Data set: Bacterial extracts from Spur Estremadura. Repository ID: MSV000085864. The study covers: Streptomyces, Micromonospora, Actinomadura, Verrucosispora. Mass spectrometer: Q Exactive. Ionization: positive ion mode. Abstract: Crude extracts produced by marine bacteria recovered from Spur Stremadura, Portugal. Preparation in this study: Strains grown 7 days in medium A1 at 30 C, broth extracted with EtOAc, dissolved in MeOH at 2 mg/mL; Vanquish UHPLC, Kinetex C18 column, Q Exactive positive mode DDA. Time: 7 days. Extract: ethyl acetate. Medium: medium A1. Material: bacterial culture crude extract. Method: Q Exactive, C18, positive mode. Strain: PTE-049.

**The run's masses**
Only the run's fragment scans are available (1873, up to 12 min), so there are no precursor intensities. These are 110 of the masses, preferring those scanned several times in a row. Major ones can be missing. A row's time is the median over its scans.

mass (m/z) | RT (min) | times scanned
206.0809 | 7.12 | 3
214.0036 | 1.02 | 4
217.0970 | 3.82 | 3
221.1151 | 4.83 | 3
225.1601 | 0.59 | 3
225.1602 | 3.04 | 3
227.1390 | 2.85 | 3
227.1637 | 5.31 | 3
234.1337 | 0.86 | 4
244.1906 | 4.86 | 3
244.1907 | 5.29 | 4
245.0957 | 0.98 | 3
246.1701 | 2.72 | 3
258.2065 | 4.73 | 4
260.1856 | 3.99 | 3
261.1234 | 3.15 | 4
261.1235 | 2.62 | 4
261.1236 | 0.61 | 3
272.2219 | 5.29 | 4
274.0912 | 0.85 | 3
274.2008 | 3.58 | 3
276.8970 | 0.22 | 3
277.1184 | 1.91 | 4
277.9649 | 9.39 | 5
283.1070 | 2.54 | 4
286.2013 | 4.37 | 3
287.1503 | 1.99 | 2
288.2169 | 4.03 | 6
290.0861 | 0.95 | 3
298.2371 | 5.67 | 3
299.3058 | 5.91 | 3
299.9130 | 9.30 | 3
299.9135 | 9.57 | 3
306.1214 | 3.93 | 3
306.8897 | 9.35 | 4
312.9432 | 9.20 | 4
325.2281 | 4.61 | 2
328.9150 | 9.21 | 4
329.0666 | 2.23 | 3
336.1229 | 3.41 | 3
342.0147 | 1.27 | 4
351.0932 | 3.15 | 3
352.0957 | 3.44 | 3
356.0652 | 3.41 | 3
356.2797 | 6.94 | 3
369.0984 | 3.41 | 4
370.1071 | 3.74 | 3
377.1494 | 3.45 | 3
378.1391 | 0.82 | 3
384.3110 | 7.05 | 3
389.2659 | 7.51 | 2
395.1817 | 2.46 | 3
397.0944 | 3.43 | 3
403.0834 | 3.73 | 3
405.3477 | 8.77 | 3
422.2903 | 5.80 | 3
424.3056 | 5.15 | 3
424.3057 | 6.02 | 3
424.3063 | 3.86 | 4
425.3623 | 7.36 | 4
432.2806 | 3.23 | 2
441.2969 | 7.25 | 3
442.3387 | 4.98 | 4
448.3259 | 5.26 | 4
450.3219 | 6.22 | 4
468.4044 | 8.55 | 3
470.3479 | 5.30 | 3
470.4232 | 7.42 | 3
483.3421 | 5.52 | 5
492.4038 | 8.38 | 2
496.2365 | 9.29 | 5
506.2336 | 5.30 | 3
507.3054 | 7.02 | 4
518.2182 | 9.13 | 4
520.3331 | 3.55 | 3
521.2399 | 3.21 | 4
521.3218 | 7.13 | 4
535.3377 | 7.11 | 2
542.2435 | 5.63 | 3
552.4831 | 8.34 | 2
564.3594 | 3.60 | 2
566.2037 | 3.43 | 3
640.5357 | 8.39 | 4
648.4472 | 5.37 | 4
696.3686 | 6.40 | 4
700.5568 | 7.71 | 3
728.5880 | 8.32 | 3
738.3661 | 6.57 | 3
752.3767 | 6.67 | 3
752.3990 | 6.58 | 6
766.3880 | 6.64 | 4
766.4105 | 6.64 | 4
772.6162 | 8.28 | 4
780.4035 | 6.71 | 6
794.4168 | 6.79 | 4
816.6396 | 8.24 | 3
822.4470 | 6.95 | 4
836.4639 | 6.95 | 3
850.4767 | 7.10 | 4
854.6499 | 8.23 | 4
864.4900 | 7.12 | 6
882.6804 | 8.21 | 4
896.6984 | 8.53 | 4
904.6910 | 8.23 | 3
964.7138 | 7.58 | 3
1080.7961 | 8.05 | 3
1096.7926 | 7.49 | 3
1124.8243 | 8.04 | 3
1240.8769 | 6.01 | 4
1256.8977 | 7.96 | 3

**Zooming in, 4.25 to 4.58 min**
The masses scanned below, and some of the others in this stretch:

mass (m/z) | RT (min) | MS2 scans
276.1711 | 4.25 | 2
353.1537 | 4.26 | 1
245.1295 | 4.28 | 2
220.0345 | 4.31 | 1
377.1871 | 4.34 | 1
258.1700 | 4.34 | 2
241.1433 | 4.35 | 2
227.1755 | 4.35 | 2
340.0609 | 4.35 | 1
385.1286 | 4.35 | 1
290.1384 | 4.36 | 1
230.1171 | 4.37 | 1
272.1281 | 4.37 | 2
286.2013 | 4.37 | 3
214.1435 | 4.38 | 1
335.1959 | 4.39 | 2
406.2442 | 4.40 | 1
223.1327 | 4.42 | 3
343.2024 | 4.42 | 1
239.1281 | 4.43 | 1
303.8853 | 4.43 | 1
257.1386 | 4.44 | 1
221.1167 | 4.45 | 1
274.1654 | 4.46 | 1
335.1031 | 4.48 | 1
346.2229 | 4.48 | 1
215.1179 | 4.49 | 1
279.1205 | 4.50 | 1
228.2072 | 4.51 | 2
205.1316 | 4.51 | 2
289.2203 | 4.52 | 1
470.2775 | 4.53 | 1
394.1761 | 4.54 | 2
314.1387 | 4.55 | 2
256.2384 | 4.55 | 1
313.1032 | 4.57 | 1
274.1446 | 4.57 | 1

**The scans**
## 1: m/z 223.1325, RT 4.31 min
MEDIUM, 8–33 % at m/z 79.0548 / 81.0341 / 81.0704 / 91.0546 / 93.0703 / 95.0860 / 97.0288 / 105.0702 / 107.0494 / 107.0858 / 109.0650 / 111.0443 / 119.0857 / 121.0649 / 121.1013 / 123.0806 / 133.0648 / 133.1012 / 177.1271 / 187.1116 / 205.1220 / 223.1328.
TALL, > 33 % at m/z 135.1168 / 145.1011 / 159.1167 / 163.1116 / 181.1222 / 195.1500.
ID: Ion formula C13H19O3+; adduct and structure open.
Annotated peaks:
  223.1328 = precursor
  205.1220 = C13H17O2+
  187.1116 = C13H15O+
  181.1222 = C11H17O2+
  177.1271 = C12H17O+
  163.1116 = C11H15O+
  159.1167 = C12H15+
  145.1011 = C11H13+
  135.1168 = C10H15+
  133.1012 = C10H13+
  133.0648 = C9H9O+
  123.0806 = C8H11O+
  121.1013 = C9H13+
  121.0649 = C8H9O+
  119.0857 = C9H11+
  111.0443 = C6H7O2+
  109.0650 = C7H9O+
  107.0858 = C8H11+
  107.0494 = C7H7O+
  105.0702 = C8H9+
  97.0288 = C5H5O2+
  95.0860 = C7H11+
  93.0703 = C7H9+
  91.0546 = C7H7+
  81.0704 = C6H9+
  81.0341 = C5H5O+
  79.0548 = C6H7+

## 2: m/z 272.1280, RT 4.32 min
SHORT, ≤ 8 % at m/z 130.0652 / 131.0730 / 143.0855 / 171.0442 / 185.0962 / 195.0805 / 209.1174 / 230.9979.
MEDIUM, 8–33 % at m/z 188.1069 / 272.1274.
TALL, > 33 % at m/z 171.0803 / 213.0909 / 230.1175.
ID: Ion formula C16H18NO3+; adduct and structure open.
Annotated peaks:
  272.1274 = precursor
  230.1175 = C14H16NO2+
  213.0909 = C14H13O2+
  195.0805 = C14H11O+
  188.1069 = C12H14NO+
  185.0962 = C13H13O+
  171.0803 = C12H11O+
  171.0442 = C11H7O2+
  130.0652 = C9H8N+

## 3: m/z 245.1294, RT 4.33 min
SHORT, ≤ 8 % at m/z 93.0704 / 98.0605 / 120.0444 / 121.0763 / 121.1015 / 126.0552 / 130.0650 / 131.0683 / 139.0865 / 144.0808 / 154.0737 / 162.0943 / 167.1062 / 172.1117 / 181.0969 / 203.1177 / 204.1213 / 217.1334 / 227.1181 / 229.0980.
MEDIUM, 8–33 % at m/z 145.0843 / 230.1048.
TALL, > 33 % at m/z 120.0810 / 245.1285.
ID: [M+H]+ of C14H16N2O2; probably cyclo(L-Phe-D-Pro), O=C1NC(Cc2ccccc2)C(=O)N2CCCC12 or a near isomer.
Annotated peaks:
  245.1285 = precursor
  230.1048 = C13H14N2O2+•
  217.1334 = C13H17N2O+
  203.1177 = C12H15N2O+
  172.1117 = C12H14N+
  154.0737 = C7H10N2O2+•
  144.0808 = C10H10N+
  139.0865 = C7H11N2O+
  130.0650 = C9H8N+
  126.0552 = C6H8NO2+
  121.0763 = C7H9N2+
  120.0810 = C8H10N+
  120.0444 = C7H6NO+
  98.0605 = C5H8NO+

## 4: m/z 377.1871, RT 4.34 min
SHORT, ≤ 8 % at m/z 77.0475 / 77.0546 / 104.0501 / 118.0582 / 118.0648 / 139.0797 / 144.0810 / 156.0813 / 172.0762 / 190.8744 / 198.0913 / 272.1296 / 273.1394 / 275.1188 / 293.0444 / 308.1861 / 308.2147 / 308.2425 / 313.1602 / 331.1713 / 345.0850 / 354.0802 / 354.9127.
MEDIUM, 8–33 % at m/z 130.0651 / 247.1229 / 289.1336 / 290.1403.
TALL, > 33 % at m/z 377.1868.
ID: Low-mass fragments fit 156.0813 C11H10N+, 144.0810 C10H10N+, 130.0651 C9H8N+, 118.0648 C8H8N+, 104.0501 C7H6N+. Often a marker: 130.0651 (indole methylene); isomers are possible. Ranked ion formulas (unconfirmed): C20H26FN2O4+ 0.40.

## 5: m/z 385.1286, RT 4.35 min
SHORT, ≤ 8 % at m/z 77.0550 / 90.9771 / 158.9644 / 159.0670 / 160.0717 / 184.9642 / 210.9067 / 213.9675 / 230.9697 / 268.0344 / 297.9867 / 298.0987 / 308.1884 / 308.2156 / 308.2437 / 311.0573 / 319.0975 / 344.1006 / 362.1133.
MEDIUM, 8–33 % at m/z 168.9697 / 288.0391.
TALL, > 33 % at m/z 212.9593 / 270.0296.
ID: No annotation.

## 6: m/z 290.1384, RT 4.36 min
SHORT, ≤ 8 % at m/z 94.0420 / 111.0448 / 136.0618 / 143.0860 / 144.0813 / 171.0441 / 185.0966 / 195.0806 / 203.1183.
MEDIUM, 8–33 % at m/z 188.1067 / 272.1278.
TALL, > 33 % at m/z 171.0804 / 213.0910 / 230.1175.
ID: Ion formula C16H20NO4+; adduct and structure open.
Annotated peaks:
  272.1278 = C16H18NO3+
  230.1175 = C14H16NO2+
  213.0910 = C14H13O2+
  195.0806 = C14H11O+
  188.1067 = C12H14NO+
  171.0804 = C12H11O+
  171.0441 = C11H7O2+

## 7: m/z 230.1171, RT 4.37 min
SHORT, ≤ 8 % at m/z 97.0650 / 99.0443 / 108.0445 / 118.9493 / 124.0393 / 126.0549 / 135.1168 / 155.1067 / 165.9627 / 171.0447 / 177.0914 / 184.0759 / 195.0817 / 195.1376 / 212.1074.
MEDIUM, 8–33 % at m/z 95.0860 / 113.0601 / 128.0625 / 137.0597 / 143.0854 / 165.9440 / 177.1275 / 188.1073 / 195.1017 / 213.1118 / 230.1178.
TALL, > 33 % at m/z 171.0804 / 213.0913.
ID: Ion formula C14H16NO2+; adduct and structure open.
Annotated peaks:
  230.1178 = precursor
  213.0913 = C14H13O2+
  212.1074 = C14H14NO+
  188.1073 = C12H14NO+
  184.0759 = C12H10NO+
  177.0914 = C11H13O2+
  171.0804 = C12H11O+
  171.0447 = C11H7O2+
  143.0854 = C11H11+
  137.0597 = C8H9O2+
  126.0549 = C6H8NO2+
  124.0393 = C6H6NO2+
  113.0601 = C6H9O2+
  108.0445 = C6H6NO+
  99.0443 = C5H7O2+
  97.0650 = C6H9O+
  95.0860 = C7H11+

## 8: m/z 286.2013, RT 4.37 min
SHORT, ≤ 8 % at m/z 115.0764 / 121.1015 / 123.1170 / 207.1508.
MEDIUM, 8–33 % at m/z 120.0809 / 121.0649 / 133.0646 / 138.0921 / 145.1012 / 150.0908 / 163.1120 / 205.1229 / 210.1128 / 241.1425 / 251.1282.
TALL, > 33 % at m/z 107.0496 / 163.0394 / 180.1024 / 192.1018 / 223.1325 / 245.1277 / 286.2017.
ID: Ion formula probably C15H28NO4+.
Annotated peaks:
  286.2017 = precursor
  241.1425 = C13H21O4+
  223.1325 = C13H19O3+
  205.1229 = C13H17O2+
  150.0908 = C9H12NO+
  145.1012 = C11H13+
  138.0921 = C8H12NO+
  133.0646 = C9H9O+
  123.1170 = C9H15+
  121.1015 = C9H13+
  121.0649 = C8H9O+
  120.0809 = C8H10N+
  115.0764 = C6H11O2+
  107.0496 = C7H7O+

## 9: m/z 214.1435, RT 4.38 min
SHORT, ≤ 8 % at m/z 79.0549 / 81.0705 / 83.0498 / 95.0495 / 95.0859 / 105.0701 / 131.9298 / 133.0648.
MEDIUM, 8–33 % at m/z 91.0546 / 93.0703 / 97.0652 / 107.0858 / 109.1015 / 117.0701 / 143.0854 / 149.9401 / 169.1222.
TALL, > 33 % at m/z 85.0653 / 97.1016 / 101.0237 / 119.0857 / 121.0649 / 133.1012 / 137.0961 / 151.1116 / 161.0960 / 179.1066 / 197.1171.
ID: Likely formula C11H16O3 ([M+NH4]+, ion C11H20NO3+).
Annotated peaks:
  197.1171 = C11H17O3+
  179.1066 = C11H15O2+
  169.1222 = C10H17O2+
  161.0960 = C11H13O+
  151.1116 = C10H15O+
  143.0854 = C11H11+
  137.0961 = C9H13O+
  133.1012 = C10H13+
  133.0648 = C9H9O+
  121.0649 = C8H9O+
  119.0857 = C9H11+
  117.0701 = C9H9+
  109.1015 = C8H13+
  107.0858 = C8H11+
  105.0701 = C8H9+
  101.0237 = C4H5O3+
  97.1016 = C7H13+
  97.0652 = C6H9O+
  95.0859 = C7H11+
  95.0495 = C6H7O+
  93.0703 = C7H9+
  91.0546 = C7H7+
  85.0653 = C5H9O+
  83.0498 = C5H7O+
  81.0705 = C6H9+
  79.0549 = C6H7+

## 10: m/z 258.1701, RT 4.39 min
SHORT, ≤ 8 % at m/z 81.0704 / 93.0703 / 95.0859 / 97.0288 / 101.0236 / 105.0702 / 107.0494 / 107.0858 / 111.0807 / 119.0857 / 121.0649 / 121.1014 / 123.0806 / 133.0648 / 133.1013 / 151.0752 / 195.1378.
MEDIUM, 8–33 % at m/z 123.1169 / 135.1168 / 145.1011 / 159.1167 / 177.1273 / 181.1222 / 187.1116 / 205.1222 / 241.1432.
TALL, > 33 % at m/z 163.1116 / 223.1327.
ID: Likely formula C13H20O4 ([M+NH4]+, ion C13H24NO4+).
Annotated peaks:
  241.1432 = C13H21O4+
  223.1327 = C13H19O3+
  205.1222 = C13H17O2+
  195.1378 = C12H19O2+
  187.1116 = C13H15O+
  181.1222 = C11H17O2+
  177.1273 = C12H17O+
  163.1116 = C11H15O+
  159.1167 = C12H15+
  145.1011 = C11H13+
  135.1168 = C10H15+
  133.0648 = C9H9O+
  123.1169 = C9H15+
  123.0806 = C8H11O+
  121.1014 = C9H13+
  119.0857 = C9H11+
  107.0858 = C8H11+
  105.0702 = C8H9+
  101.0236 = C4H5O3+
  95.0859 = C7H11+
  81.0704 = C6H9+

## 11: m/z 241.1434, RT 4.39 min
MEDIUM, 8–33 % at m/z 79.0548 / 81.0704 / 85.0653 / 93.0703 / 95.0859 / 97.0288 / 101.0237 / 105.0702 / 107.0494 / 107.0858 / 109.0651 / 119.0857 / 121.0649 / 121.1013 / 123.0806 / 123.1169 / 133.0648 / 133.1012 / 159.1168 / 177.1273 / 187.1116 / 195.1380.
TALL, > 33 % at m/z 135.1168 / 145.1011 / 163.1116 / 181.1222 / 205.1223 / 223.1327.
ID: Comes out with scan 10, and together they fit one molecule, C13H20O4, as [M+NH4]+ there and [M+H]+ here. So this ion is probably C13H21O4+.
Annotated peaks:
  223.1327 = C13H19O3+
  205.1223 = C13H17O2+
  195.1380 = C12H19O2+
  187.1116 = C13H15O+
  181.1222 = C11H17O2+
  177.1273 = C12H17O+
  163.1116 = C11H15O+
  159.1168 = C12H15+
  145.1011 = C11H13+
  135.1168 = C10H15+
  133.1012 = C10H13+
  123.1169 = C9H15+
  123.0806 = C8H11O+
  121.1013 = C9H13+
  121.0649 = C8H9O+
  119.0857 = C9H11+
  109.0651 = C7H9O+
  107.0858 = C8H11+
  107.0494 = C7H7O+
  105.0702 = C8H9+
  101.0237 = C4H5O3+
  97.0288 = C5H5O2+
  95.0859 = C7H11+
  93.0703 = C7H9+
  85.0653 = C5H9O+
  81.0704 = C6H9+
  79.0548 = C6H7+

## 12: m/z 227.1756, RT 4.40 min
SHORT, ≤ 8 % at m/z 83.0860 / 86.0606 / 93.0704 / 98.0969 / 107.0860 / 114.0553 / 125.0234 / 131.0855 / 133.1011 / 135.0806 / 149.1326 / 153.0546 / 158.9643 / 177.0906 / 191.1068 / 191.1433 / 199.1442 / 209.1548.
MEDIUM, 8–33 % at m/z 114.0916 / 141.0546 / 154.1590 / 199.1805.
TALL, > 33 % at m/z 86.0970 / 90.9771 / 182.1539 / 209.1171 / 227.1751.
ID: Likely formula C12H22N2O2 ([M+H]+, ion C12H23N2O2+). Class: Carboxylic acids and derivatives.
Annotated peaks:
  227.1751 = precursor
  199.1805 = C11H23N2O+
  182.1539 = C11H20NO+
  154.1590 = C10H20N+
  114.0916 = C6H12NO+
  86.0970 = C5H12N+
  86.0606 = C4H8NO+
Ranked candidates for C12H22N2O2 [M+H]+:
  Cyclo(L-leucyl-leucyl), CC(C)CC1NC(=O)C(CC(C)C)NC1=O 0.44
  Cyclo-(Leu-Ile), CCC(C)C1N=C(O)C(CC(C)C)N=C1O 0.10
  cyclo(L-isoleucyl-isoleucyl), CCC(C)C1NC(=O)C(C(C)CC)NC1=O 0.06
  not listed 0.40

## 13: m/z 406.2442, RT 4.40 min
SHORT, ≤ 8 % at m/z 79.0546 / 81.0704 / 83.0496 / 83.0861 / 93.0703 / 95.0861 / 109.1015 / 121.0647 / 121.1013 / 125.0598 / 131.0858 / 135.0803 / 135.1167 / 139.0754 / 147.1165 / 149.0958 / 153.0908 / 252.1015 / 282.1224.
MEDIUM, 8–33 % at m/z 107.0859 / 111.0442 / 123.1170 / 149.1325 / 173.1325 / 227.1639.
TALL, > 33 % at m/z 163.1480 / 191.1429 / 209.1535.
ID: Likely formula C19H32O8 ([M+NH4]+, ion C19H36NO8+).
Annotated peaks:
  227.1639 = C13H23O3+
  209.1535 = C13H21O2+
  191.1429 = C13H19O+
  173.1325 = C13H17+
  163.1480 = C12H19+
  153.0908 = C9H13O2+
  149.1325 = C11H17+
  139.0754 = C8H11O2+
  135.0803 = C9H11O+
  125.0598 = C7H9O2+
  123.1170 = C9H15+
  111.0442 = C6H7O2+
  107.0859 = C8H11+
  95.0861 = C7H11+
  93.0703 = C7H9+
  83.0861 = C6H11+
  81.0704 = C6H9+

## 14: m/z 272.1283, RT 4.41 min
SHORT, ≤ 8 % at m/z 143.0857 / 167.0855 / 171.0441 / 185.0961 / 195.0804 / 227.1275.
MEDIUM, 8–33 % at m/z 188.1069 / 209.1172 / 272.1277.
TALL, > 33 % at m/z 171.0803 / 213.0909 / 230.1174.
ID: Ion formula C16H18NO3+; adduct and structure open.
Annotated peaks:
  272.1277 = precursor
  230.1174 = C14H16NO2+
  213.0909 = C14H13O2+
  195.0804 = C14H11O+
  188.1069 = C12H14NO+
  171.0803 = C12H11O+
  171.0441 = C11H7O2+

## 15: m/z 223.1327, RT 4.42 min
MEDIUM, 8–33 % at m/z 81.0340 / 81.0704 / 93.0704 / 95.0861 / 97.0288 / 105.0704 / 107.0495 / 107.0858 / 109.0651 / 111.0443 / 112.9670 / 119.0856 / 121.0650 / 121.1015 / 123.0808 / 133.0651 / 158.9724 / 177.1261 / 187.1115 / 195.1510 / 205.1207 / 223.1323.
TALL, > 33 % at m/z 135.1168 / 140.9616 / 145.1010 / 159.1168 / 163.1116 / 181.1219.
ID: Appears at about the same time as scan 10, and together they fit one molecule, C13H20O4, as [M+NH4]+ there and [M+H-H2O]+ here. The ion is then C13H19O3+.
Annotated peaks:
  223.1323 = precursor
  187.1115 = C13H15O+
  181.1219 = C11H17O2+
  163.1116 = C11H15O+
  159.1168 = C12H15+
  145.1010 = C11H13+
  135.1168 = C10H15+
  133.0651 = C9H9O+
  123.0808 = C8H11O+
  121.1015 = C9H13+
  121.0650 = C8H9O+
  119.0856 = C9H11+
  111.0443 = C6H7O2+
  109.0651 = C7H9O+
  107.0858 = C8H11+
  107.0495 = C7H7O+
  105.0704 = C8H9+
  97.0288 = C5H5O2+
  95.0861 = C7H11+
  93.0704 = C7H9+
  81.0704 = C6H9+
  81.0340 = C5H5O+

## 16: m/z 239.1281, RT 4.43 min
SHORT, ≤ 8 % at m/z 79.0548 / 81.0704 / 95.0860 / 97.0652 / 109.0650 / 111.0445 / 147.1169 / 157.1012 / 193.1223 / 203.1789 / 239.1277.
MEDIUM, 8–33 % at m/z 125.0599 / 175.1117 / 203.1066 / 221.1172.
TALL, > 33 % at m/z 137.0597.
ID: Ion formula C13H19O4+; adduct and structure open.
Annotated peaks:
  239.1277 = precursor
  221.1172 = C13H17O3+
  203.1066 = C13H15O2+
  175.1117 = C12H15O+
  137.0597 = C8H9O2+
  125.0599 = C7H9O2+
  109.0650 = C7H9O+
  97.0652 = C6H9O+
  95.0860 = C7H11+
  81.0704 = C6H9+

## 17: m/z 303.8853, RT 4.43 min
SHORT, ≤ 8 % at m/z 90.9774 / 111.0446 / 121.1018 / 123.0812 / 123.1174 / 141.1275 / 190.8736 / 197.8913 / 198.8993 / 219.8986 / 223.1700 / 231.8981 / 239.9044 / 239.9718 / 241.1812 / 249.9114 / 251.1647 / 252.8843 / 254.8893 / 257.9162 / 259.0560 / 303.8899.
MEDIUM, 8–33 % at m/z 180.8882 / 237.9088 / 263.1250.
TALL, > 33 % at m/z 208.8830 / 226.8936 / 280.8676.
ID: Likely inorganic or metal-containing ion.

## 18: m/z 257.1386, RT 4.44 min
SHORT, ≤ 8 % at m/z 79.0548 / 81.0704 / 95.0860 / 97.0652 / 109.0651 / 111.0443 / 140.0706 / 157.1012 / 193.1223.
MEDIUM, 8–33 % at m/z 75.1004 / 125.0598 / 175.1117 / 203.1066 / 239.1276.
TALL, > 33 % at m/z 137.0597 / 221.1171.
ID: Likely formula C13H20O5 ([M+H]+, ion C13H21O5+).
Annotated peaks:
  239.1276 = C13H19O4+
  221.1171 = C13H17O3+
  203.1066 = C13H15O2+
  193.1223 = C12H17O2+
  175.1117 = C12H15O+
  137.0597 = C8H9O2+
  125.0598 = C7H9O2+
  95.0860 = C7H11+
  81.0704 = C6H9+

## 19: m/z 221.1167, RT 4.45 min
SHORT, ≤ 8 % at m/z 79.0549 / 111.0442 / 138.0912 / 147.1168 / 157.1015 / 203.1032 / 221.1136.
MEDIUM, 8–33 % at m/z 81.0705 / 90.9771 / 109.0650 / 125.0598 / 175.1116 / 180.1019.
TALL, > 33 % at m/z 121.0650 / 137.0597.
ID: Appears at about the same time as scan 18, and together they fit one molecule, C13H20O5, as [M+H]+ there and [M+H-2H2O]+ here. So this ion is probably C13H17O3+.
Annotated peaks:
  175.1116 = C12H15O+
  137.0597 = C8H9O2+
  125.0598 = C7H9O2+
  121.0650 = C8H9O+
  109.0650 = C7H9O+
  81.0705 = C6H9+

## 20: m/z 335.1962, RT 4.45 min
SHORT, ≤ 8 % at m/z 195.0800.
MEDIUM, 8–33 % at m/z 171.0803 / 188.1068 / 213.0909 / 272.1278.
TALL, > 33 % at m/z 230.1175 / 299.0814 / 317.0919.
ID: Ion formula probably C18H27N2O4+. Much of the strong signal is not assigned to this ion.

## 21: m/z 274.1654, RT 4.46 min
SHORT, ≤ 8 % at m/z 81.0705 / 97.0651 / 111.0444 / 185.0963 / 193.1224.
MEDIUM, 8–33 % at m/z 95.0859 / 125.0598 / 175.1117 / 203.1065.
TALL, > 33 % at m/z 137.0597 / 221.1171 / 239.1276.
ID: Appears at about the same time as scan 18, and the two masses fit one molecule, C13H20O5, as [M+H]+ there and [M+NH4]+ here. That would make the ion C13H24NO5+.
Annotated peaks:
  239.1276 = C13H19O4+
  221.1171 = C13H17O3+
  203.1065 = C13H15O2+
  193.1224 = C12H17O2+
  175.1117 = C12H15O+
  137.0597 = C8H9O2+
  125.0598 = C7H9O2+
  95.0859 = C7H11+

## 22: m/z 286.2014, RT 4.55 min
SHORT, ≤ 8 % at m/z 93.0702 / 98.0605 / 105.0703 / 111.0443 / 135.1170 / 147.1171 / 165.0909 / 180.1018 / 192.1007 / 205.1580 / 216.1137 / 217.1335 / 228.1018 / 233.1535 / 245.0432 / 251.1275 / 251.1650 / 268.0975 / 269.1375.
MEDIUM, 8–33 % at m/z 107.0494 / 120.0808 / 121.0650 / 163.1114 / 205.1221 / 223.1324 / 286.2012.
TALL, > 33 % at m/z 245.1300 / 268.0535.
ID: Ion formula probably C15H28NO4+.

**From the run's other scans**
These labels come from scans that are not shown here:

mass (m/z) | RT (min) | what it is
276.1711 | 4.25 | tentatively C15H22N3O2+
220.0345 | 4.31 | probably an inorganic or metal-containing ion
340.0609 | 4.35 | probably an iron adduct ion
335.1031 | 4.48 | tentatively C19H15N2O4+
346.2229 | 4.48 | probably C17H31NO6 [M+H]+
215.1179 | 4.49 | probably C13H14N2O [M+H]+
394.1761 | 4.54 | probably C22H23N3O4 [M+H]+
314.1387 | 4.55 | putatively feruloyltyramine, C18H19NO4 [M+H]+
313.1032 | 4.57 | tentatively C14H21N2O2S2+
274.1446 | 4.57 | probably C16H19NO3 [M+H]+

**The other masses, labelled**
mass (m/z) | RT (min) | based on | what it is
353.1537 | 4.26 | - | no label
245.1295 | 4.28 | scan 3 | likely cyclo(L-Phe-D-Pro) or an isomer, C14H16N2O2 [M+H]+
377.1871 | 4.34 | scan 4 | no label
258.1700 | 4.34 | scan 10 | probably C13H20O4 [M+NH4]+
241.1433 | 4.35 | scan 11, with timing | probably [M+H]+ of the molecule that gives 258.1700 (C13H20O4)
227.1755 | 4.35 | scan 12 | probably C12H22N2O2 [M+H]+
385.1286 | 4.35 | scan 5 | no label
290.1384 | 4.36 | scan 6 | C16H20NO4+
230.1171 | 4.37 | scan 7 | C14H16NO2+
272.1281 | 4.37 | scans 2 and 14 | C16H18NO3+
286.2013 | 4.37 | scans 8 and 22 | tentatively C15H28NO4+
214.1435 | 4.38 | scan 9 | probably C11H16O3 [M+NH4]+
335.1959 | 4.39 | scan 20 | tentatively C18H27N2O4+ (the spectrum may be mixed)
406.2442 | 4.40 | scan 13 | probably C19H32O8 [M+NH4]+
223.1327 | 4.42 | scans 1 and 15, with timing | probably [M+H-H2O]+ of the molecule that gives 258.1700 (C13H20O4)
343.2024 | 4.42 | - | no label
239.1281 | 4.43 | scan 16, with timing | probably [M+H-H2O]+ of the molecule that gives 257.1386 (C13H20O5)
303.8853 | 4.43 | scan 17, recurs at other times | probably an inorganic or metal-containing ion (perhaps background, or a peak's tail)
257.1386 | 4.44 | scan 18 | probably C13H20O5 [M+H]+
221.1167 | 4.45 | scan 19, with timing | probably [M+H-2H2O]+ of the molecule that gives 257.1386 (C13H20O5)
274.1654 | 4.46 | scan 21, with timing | probably [M+NH4]+ of the molecule that gives 257.1386 (C13H20O5)
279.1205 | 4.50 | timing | probably [M+Na]+ of the molecule that gives 257.1386 (C13H20O5)
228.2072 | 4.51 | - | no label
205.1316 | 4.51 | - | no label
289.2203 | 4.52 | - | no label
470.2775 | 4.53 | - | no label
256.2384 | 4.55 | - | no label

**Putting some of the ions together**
- At 4.34 min, 3 masses probably come from one molecule, C13H20O4: 258.1700 [M+NH4]+, 241.1433 [M+H]+ and 223.1327 [M+H-H2O]+.
- At 4.44 min, 5 masses probably come from one molecule, C13H20O5: 257.1386 [M+H]+, 279.1205 [M+Na]+, 274.1654 [M+NH4]+, 239.1281 [M+H-H2O]+ and 221.1167 [M+H-2H2O]+.